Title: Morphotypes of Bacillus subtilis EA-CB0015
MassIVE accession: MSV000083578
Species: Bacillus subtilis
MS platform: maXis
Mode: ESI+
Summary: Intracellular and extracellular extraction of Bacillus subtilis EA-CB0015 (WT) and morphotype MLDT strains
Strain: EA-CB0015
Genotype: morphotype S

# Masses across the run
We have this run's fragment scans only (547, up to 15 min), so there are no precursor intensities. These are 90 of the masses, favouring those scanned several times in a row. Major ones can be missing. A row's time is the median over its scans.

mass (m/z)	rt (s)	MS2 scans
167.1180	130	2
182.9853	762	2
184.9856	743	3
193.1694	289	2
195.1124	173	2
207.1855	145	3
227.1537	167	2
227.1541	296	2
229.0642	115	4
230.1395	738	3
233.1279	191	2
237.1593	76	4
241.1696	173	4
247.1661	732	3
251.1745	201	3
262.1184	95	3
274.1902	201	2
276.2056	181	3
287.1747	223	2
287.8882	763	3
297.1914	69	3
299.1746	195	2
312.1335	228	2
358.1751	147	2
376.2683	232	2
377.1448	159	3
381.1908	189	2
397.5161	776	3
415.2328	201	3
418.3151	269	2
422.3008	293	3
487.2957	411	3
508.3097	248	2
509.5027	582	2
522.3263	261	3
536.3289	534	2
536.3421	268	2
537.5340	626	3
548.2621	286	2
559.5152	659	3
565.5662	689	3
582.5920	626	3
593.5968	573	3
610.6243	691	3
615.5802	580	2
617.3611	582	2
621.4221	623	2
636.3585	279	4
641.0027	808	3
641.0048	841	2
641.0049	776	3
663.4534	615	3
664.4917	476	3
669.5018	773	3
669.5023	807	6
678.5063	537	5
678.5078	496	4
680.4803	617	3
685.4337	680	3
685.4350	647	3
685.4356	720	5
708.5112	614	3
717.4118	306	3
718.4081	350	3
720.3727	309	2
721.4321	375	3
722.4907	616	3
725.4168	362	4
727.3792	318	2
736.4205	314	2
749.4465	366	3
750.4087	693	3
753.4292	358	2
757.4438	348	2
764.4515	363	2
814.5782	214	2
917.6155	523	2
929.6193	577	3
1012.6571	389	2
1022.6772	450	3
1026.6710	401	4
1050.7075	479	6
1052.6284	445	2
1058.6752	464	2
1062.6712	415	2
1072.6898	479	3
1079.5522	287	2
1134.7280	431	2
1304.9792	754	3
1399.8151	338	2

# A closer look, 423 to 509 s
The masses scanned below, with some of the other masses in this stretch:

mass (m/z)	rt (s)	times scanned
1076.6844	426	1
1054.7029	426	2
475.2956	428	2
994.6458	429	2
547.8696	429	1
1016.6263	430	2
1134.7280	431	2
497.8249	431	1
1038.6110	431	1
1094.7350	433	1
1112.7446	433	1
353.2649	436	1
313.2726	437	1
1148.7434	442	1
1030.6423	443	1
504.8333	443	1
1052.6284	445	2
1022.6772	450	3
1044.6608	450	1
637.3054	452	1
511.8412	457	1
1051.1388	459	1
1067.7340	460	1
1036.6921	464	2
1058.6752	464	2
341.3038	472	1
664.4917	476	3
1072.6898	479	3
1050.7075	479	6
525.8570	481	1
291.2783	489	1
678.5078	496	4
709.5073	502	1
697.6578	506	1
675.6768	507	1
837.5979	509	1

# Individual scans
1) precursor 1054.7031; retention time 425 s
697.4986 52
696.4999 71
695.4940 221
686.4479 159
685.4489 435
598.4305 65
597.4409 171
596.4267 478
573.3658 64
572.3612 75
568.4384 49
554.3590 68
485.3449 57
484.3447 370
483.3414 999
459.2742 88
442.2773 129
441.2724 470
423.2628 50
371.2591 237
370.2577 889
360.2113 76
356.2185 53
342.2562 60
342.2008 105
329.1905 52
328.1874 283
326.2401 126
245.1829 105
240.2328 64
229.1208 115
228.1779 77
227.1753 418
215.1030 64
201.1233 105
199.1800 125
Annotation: C53H96N7O14+; most likely C53H95N7O14 as [M+H]+. No structure assigned.
Assigned peaks: 199.1800: C11H23N2O+; 201.1233: C9H17N2O3+; 227.1753: C12H23N2O2+; 240.2328: C15H30NO+; 326.2401: C12H32N5O5+; 342.2562: C21H32N3O+
Structure candidates for C53H95N7O14 [M+H]+, most likely first: Gageostatin B, CCC(C)CC(C)CCCCCC(O)CC(=O)NC(CCC(=O)O)C(=O)NC(CC(C)C)C(=O)NC(CC(C)C)C(=O)NC(C(=O)NC(CC(=O)O)C(=O)NC(CC(C)C)C(=O)NC(CC(C)C)C(=O)O)C(C)C 0.10; CCC(C)CCCCCCCCC(O)CC(=O)NC(CCC(=O)O)C(=O)NC(CC(C)C)C(=O)NC(CC(C)C)C(=O)NC(C(=O)NC(CC(=O)O)C(=O)NC(CC(C)C)C(=O)NC(CC(C)C)C(=O)O)C(C)C 0.09; CC(C)CCCCCCCCCC(O)CC(=O)NC(CCC(=O)O)C(=O)NC(CC(C)C)C(=O)NC(CC(C)C)C(=O)NC(C(=O)NC(CC(=O)O)C(=O)NC(CC(C)C)C(=O)NC(CC(C)C)C(=O)O)C(C)C 0.08; something else 0.73

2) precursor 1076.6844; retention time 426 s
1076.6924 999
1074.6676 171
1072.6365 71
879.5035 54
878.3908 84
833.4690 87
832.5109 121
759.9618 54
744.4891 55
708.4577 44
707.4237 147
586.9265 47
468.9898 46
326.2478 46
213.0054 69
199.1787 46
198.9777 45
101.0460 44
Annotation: Appears at about the same time as scan 1, and the two masses fit one molecule, C53H95N7O14, as [M+H]+ there and [M+Na]+ here. So this ion is probably C53H95N7NaO14+.

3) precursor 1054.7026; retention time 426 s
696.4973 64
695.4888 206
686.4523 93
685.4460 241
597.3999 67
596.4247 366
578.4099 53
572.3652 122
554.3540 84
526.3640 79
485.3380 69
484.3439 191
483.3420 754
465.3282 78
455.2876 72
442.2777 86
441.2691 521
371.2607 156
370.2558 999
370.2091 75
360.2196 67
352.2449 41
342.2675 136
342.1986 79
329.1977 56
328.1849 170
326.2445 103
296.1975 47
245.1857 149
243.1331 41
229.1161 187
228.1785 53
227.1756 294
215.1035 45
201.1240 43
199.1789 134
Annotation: C53H96N7O14+; most likely C53H95N7O14 as [M+H]+. No structure assigned.
Assigned peaks: 201.1240: C9H17N2O3+; 227.1756: C12H23N2O2+; 229.1161: C5H17N4O6+; 245.1857: C12H25N2O3+; 296.1975: C15H26N3O3+; 326.2445: C17H32N3O3+
Structure candidates for C53H95N7O14 [M+H]+, most likely first: Gageostatin B, CCC(C)CC(C)CCCCCC(O)CC(=O)NC(CCC(=O)O)C(=O)NC(CC(C)C)C(=O)NC(CC(C)C)C(=O)NC(C(=O)NC(CC(=O)O)C(=O)NC(CC(C)C)C(=O)NC(CC(C)C)C(=O)O)C(C)C 0.10; CCC(C)CCCCCCCCC(O)CC(=O)NC(CCC(=O)O)C(=O)NC(CC(C)C)C(=O)NC(CC(C)C)C(=O)NC(C(=O)NC(CC(=O)O)C(=O)NC(CC(C)C)C(=O)NC(CC(C)C)C(=O)O)C(C)C 0.09; CC(C)CCCCCCCCCC(O)CC(=O)NC(CCC(=O)O)C(=O)NC(CC(C)C)C(=O)NC(CC(C)C)C(=O)NC(C(=O)NC(CC(=O)O)C(=O)NC(CC(C)C)C(=O)NC(CC(C)C)C(=O)O)C(C)C 0.08; something else 0.73

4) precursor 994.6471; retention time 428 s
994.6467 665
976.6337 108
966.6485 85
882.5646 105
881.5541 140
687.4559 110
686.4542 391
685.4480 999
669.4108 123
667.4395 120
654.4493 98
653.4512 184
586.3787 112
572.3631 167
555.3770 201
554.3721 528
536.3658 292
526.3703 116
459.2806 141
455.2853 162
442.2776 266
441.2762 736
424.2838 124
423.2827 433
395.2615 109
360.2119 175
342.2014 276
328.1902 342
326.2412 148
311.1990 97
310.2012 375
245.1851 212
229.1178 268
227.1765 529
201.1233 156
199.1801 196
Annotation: [M+H]+ of C50H87N7O13; a weak lead is Lipopeptide NO, CC(C)CCCCCCC1CC(=O)NC(CCC(=O)O)C(=O)NC(CC(C)C)C(=O)NC(CC(C)C)C(=O)NC(C(C)C)C(=O)NC(CC(=O)O)C(=O)NC(CC(C)C)C(=O)NC(CC(C)C)C(=O)O1 or something close to it.
Assigned peaks: 199.1801: C11H23N2O+; 201.1233: C9H17N2O3+; 227.1765: C12H23N2O2+; 229.1178: C10H17N2O4+; 326.2412: C12H32N5O5+; 966.6485: C49H88N7O12+ loss of CO; 976.6337: C50H86N7O12+ loss of H2O; 994.6467: C50H88N7O13+ (precursor)
Structure candidates for C50H87N7O13 [M+H]+, most likely first: Lipopeptide NO, CC(C)CCCCCCC1CC(=O)NC(CCC(=O)O)C(=O)NC(CC(C)C)C(=O)NC(CC(C)C)C(=O)NC(C(C)C)C(=O)NC(CC(=O)O)C(=O)NC(CC(C)C)C(=O)NC(CC(C)C)C(=O)O1 0.07; CCCCCCCCCC1CC(=O)NC(CCC(=O)O)C(=O)NC(CC(C)C)C(=O)NC(CC(C)C)C(=O)NC(C(C)C)C(=O)NC(CC(=O)O)C(=O)NC(CC(C)C)C(=O)NC(CC(C)C)C(=O)O1 0.03; something else 0.90

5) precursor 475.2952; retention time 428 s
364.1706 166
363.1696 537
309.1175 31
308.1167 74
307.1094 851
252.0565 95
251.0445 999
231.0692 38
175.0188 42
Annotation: C28H44O4P+; most likely C28H43O4P as [M+H]+. No structure assigned.
Assigned peaks: 307.1094: C16H20O4P+; 363.1696: C20H28O4P+

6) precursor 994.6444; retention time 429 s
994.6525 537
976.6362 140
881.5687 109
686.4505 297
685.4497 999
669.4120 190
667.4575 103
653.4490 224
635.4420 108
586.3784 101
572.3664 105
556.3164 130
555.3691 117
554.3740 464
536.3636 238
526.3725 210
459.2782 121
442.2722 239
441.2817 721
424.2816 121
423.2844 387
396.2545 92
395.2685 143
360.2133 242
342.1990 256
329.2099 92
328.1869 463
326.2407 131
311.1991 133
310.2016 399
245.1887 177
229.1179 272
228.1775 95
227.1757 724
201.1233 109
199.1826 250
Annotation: [M+H]+ of C50H87N7O13; a weak lead is Lipopeptide NO, CC(C)CCCCCCC1CC(=O)NC(CCC(=O)O)C(=O)NC(CC(C)C)C(=O)NC(CC(C)C)C(=O)NC(C(C)C)C(=O)NC(CC(=O)O)C(=O)NC(CC(C)C)C(=O)NC(CC(C)C)C(=O)O1 or something close to it.
Assigned peaks: 199.1826: C11H23N2O+; 201.1233: C9H17N2O3+; 227.1757: C12H23N2O2+; 229.1179: C10H17N2O4+; 326.2407: C12H32N5O5+; 976.6362: C50H86N7O12+ loss of H2O; 994.6525: C50H88N7O13+ (precursor)
Structure candidates for C50H87N7O13 [M+H]+, most likely first: Lipopeptide NO, CC(C)CCCCCCC1CC(=O)NC(CCC(=O)O)C(=O)NC(CC(C)C)C(=O)NC(CC(C)C)C(=O)NC(C(C)C)C(=O)NC(CC(=O)O)C(=O)NC(CC(C)C)C(=O)NC(CC(C)C)C(=O)O1 0.07; CCCCCCCCCC1CC(=O)NC(CCC(=O)O)C(=O)NC(CC(C)C)C(=O)NC(CC(C)C)C(=O)NC(C(C)C)C(=O)NC(CC(=O)O)C(=O)NC(CC(C)C)C(=O)NC(CC(C)C)C(=O)O1 0.03; something else 0.90

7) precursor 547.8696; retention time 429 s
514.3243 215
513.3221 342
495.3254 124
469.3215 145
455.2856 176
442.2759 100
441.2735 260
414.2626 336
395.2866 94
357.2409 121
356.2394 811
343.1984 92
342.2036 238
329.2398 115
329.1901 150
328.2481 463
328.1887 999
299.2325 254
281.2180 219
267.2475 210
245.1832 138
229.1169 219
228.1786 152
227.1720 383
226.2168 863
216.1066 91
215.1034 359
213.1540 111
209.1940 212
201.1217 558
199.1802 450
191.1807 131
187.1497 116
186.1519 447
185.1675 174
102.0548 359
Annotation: Small ions: 102.0548 C4H8NO2+.

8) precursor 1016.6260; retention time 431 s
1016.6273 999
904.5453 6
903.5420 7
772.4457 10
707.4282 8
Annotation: Elutes with scan 4, and together they fit one molecule, C50H87N7O13, as [M+H]+ there and [M+Na]+ here. [M+Na]+ of C50H87N7O13; a weak lead is Lipopeptide NO, CC(C)CCCCCCC1CC(=O)NC(CCC(=O)O)C(=O)NC(CC(C)C)C(=O)NC(CC(C)C)C(=O)NC(C(C)C)C(=O)NC(CC(=O)O)C(=O)NC(CC(C)C)C(=O)NC(CC(C)C)C(=O)O1 or something close to it. This ion alone may not settle the call.

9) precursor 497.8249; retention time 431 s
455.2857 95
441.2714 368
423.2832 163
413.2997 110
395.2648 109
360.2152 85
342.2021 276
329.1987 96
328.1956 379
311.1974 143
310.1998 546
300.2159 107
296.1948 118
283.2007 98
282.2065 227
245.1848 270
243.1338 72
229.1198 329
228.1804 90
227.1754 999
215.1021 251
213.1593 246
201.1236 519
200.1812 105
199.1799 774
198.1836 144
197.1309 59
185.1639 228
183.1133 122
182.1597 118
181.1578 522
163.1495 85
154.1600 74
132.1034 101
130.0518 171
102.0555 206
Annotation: Small ions: 163.1495 C12H19+, 154.1600 C10H20N+, 132.1034 C6H14NO2+, 102.0555 C4H8NO2+.

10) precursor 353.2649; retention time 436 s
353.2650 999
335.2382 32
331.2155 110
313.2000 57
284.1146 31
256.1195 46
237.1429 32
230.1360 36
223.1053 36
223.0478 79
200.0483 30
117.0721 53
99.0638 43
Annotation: Ion formula probably C19H38NaO4+. This ion alone may not settle the call.

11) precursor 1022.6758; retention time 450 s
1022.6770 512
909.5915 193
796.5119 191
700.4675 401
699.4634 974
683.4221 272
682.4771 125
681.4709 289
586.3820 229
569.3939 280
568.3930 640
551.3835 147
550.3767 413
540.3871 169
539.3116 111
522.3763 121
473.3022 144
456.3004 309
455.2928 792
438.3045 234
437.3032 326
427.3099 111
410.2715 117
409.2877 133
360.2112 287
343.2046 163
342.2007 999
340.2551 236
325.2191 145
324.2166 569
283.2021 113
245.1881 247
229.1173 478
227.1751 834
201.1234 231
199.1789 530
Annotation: [M+H]+ of C52H91N7O13; a weak lead is [Leu4]Surfactin, CC(C)CCCCCCCC1CC(=O)NC(CCC(=O)O)C(=O)NC(CC(C)C)C(=O)NC(CC(C)C)C(=O)NC(CC(C)C)C(=O)NC(CC(=O)O)C(=O)NC(CC(C)C)C(=O)NC(CC(C)C)C(=O)O1 or something close to it.
Assigned peaks: 201.1234: C9H17N2O3+; 227.1751: C12H23N2O2+; 245.1881: C12H25N2O3+; 283.2021: C15H27N2O3+; 340.2551: C13H34N5O5+; 1022.6770: C52H92N7O13+ (precursor)

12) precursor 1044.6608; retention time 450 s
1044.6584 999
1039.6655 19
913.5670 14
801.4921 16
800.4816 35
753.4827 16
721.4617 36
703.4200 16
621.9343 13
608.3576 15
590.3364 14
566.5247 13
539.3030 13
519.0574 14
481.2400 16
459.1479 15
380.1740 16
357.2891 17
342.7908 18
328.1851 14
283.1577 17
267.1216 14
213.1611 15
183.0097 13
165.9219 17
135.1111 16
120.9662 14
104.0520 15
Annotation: Appears at about the same time as scan 11, and the two masses fit one molecule, C52H91N7O13, as [M+H]+ there and [M+Na]+ here. From this scan alone: [M+Na]+ of C52H91N7O13; probably Surfactin B, CC(C)CCCCCCCCC1CC(=O)NC(CCC(=O)O)C(=O)NC(CC(C)C)C(=O)NC(CC(C)C)C(=O)NC(C(C)C)C(=O)NC(CC(=O)O)C(=O)NC(CC(C)C)C(=O)NC(CC(C)C)C(=O)O1 or a near isomer. This scan alone may not settle the call.
Structure candidates for C52H91N7O13 [M+Na]+, most likely first: Surfactin B, CC(C)CCCCCCCCC1CC(=O)NC(CCC(=O)O)C(=O)NC(CC(C)C)C(=O)NC(CC(C)C)C(=O)NC(C(C)C)C(=O)NC(CC(=O)O)C(=O)NC(CC(C)C)C(=O)NC(CC(C)C)C(=O)O1 0.42; Surfactin, CCCCCCCCCCCC1CC(=O)NC(CCC(=O)O)C(=O)NC(CC(C)C)C(=O)NC(CC(C)C)C(=O)NC(C(C)C)C(=O)NC(CC(=O)O)C(=O)NC(CC(C)C)C(=O)NC(CC(C)C)C(=O)O1 0.04; something else 0.54

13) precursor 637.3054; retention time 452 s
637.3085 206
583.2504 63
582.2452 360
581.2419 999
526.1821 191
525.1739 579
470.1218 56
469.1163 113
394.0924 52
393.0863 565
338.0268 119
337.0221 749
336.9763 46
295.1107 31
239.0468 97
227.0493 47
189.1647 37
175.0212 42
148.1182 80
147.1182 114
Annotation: Ion formula probably C33H51O8P2+.

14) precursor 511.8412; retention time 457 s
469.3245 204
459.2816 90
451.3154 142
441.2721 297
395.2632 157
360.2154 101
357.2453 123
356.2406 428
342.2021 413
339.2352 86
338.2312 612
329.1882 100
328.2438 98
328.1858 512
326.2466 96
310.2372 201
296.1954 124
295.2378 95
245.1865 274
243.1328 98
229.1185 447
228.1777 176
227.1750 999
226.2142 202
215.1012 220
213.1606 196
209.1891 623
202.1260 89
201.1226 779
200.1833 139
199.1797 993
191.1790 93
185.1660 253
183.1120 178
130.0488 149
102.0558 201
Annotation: Small ions: 102.0558 C4H8NO2+.

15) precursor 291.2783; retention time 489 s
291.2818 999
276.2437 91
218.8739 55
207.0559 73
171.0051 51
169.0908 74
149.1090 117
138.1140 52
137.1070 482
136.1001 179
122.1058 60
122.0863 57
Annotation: Ranked ion formulas (unconfirmed): C19H35N2+, score 0.37.

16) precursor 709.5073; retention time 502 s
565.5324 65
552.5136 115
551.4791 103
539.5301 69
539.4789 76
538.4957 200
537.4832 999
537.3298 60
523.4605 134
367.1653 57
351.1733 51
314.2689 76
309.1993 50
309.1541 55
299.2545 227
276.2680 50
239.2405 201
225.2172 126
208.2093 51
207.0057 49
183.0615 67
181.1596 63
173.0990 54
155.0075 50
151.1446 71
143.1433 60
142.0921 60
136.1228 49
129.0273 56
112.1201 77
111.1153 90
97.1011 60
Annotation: C37H74O10P+; most likely C37H73O10P as [M+H]+. No structure assigned. This scan alone may not settle the call.
Assigned peaks: 97.1011: C7H13+; 143.1433: C9H19O+; 181.1596: C12H21O+; 207.0057: C6H8O6P+; 551.4791: C31H68O5P+

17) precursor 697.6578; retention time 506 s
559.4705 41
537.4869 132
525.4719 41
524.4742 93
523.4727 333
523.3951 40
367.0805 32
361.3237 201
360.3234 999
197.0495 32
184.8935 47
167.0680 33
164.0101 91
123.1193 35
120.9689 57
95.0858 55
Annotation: Ion formula C44H86N2NaO2+; adduct and structure open. This scan alone may not settle the call.
Assigned peaks: 95.0858: C7H11+; 360.3234: C22H43NNaO+; 361.3237: C23H41N2O+

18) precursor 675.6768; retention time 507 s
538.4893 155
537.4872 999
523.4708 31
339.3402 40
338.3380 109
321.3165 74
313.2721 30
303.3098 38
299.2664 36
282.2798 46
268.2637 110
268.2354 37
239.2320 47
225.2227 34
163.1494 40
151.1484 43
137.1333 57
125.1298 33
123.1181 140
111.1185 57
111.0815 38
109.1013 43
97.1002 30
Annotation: Ion formula C44H87N2O2+; adduct and structure open. Some main peaks are unassigned, so the spectrum may be mixed.

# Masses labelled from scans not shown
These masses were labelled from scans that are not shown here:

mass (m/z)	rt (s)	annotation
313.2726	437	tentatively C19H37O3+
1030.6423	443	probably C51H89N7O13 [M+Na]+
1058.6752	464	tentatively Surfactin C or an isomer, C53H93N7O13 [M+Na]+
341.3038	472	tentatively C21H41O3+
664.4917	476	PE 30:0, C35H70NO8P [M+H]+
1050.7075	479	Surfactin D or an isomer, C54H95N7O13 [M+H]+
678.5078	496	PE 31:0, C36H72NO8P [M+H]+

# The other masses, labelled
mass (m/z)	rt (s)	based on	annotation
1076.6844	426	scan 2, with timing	probably [M+Na]+ of the molecule that gives 1054.7029 (C53H95N7O14)
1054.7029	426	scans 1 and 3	probably C53H95N7O14 [M+H]+
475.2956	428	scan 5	probably C28H43O4P [M+H]+
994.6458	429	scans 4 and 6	tentatively Lipopeptide NO or an isomer, C50H87N7O13 [M+H]+
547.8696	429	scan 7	unknown
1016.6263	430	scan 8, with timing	probably [M+Na]+ of the molecule that gives 994.6458 (tentatively Lipopeptide NO or an isomer)
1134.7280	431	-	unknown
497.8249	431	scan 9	unknown
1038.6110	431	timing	probably [M+2Na-H]+ of the molecule that gives 994.6458 (tentatively Lipopeptide NO or an isomer)
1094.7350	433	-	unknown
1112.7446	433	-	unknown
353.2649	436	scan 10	tentatively C19H38NaO4+
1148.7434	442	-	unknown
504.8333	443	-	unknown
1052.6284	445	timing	probably [M+2Na-H]+ of the molecule that gives 1030.6423 (C51H89N7O13)
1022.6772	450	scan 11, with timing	tentatively [Leu4]Surfactin or an isomer, C52H91N7O13 [M+H]+, though it may just be [M+H]+ of the molecule that gives 1044.6608 (likely Surfactin B or an isomer)
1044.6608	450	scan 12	likely Surfactin B or an isomer, C52H91N7O13 [M+Na]+
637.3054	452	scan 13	tentatively C33H51O8P2+
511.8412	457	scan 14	unknown
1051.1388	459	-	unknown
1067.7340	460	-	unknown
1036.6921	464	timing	probably [M+H]+ of the molecule that gives 1058.6752 (tentatively Surfactin C or an isomer)
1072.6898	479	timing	probably [M+Na]+ of the molecule that gives 1050.7075 (Surfactin D or an isomer)
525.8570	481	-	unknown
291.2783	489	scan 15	unknown
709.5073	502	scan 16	probably C37H73O10P [M+H]+
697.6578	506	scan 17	probably C44H86N2NaO2+
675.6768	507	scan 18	probably C44H87N2O2+ (the spectrum may be mixed)
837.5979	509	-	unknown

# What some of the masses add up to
- At 426 s, 2 masses probably come from one molecule, C53H95N7O14: 1054.7029 [M+H]+ and 1076.6844 [M+Na]+.
- At 429 s, 3 masses probably come from one molecule, tentatively Lipopeptide NO or an isomer (C50H87N7O13): 994.6458 [M+H]+, 1016.6263 [M+Na]+ and 1038.6110 [M+2Na-H]+.
- At 443 s, 2 masses probably come from one molecule, C51H89N7O13: 1030.6423 [M+Na]+ and 1052.6284 [M+2Na-H]+.
- At 464 s, 2 masses probably come from one molecule, tentatively Surfactin C or an isomer (C53H93N7O13): 1058.6752 [M+Na]+ and 1036.6921 [M+H]+.
- At 479 s, 2 masses probably come from one molecule, Surfactin D or an isomer (C54H95N7O13): 1050.7075 [M+H]+ and 1072.6898 [M+Na]+.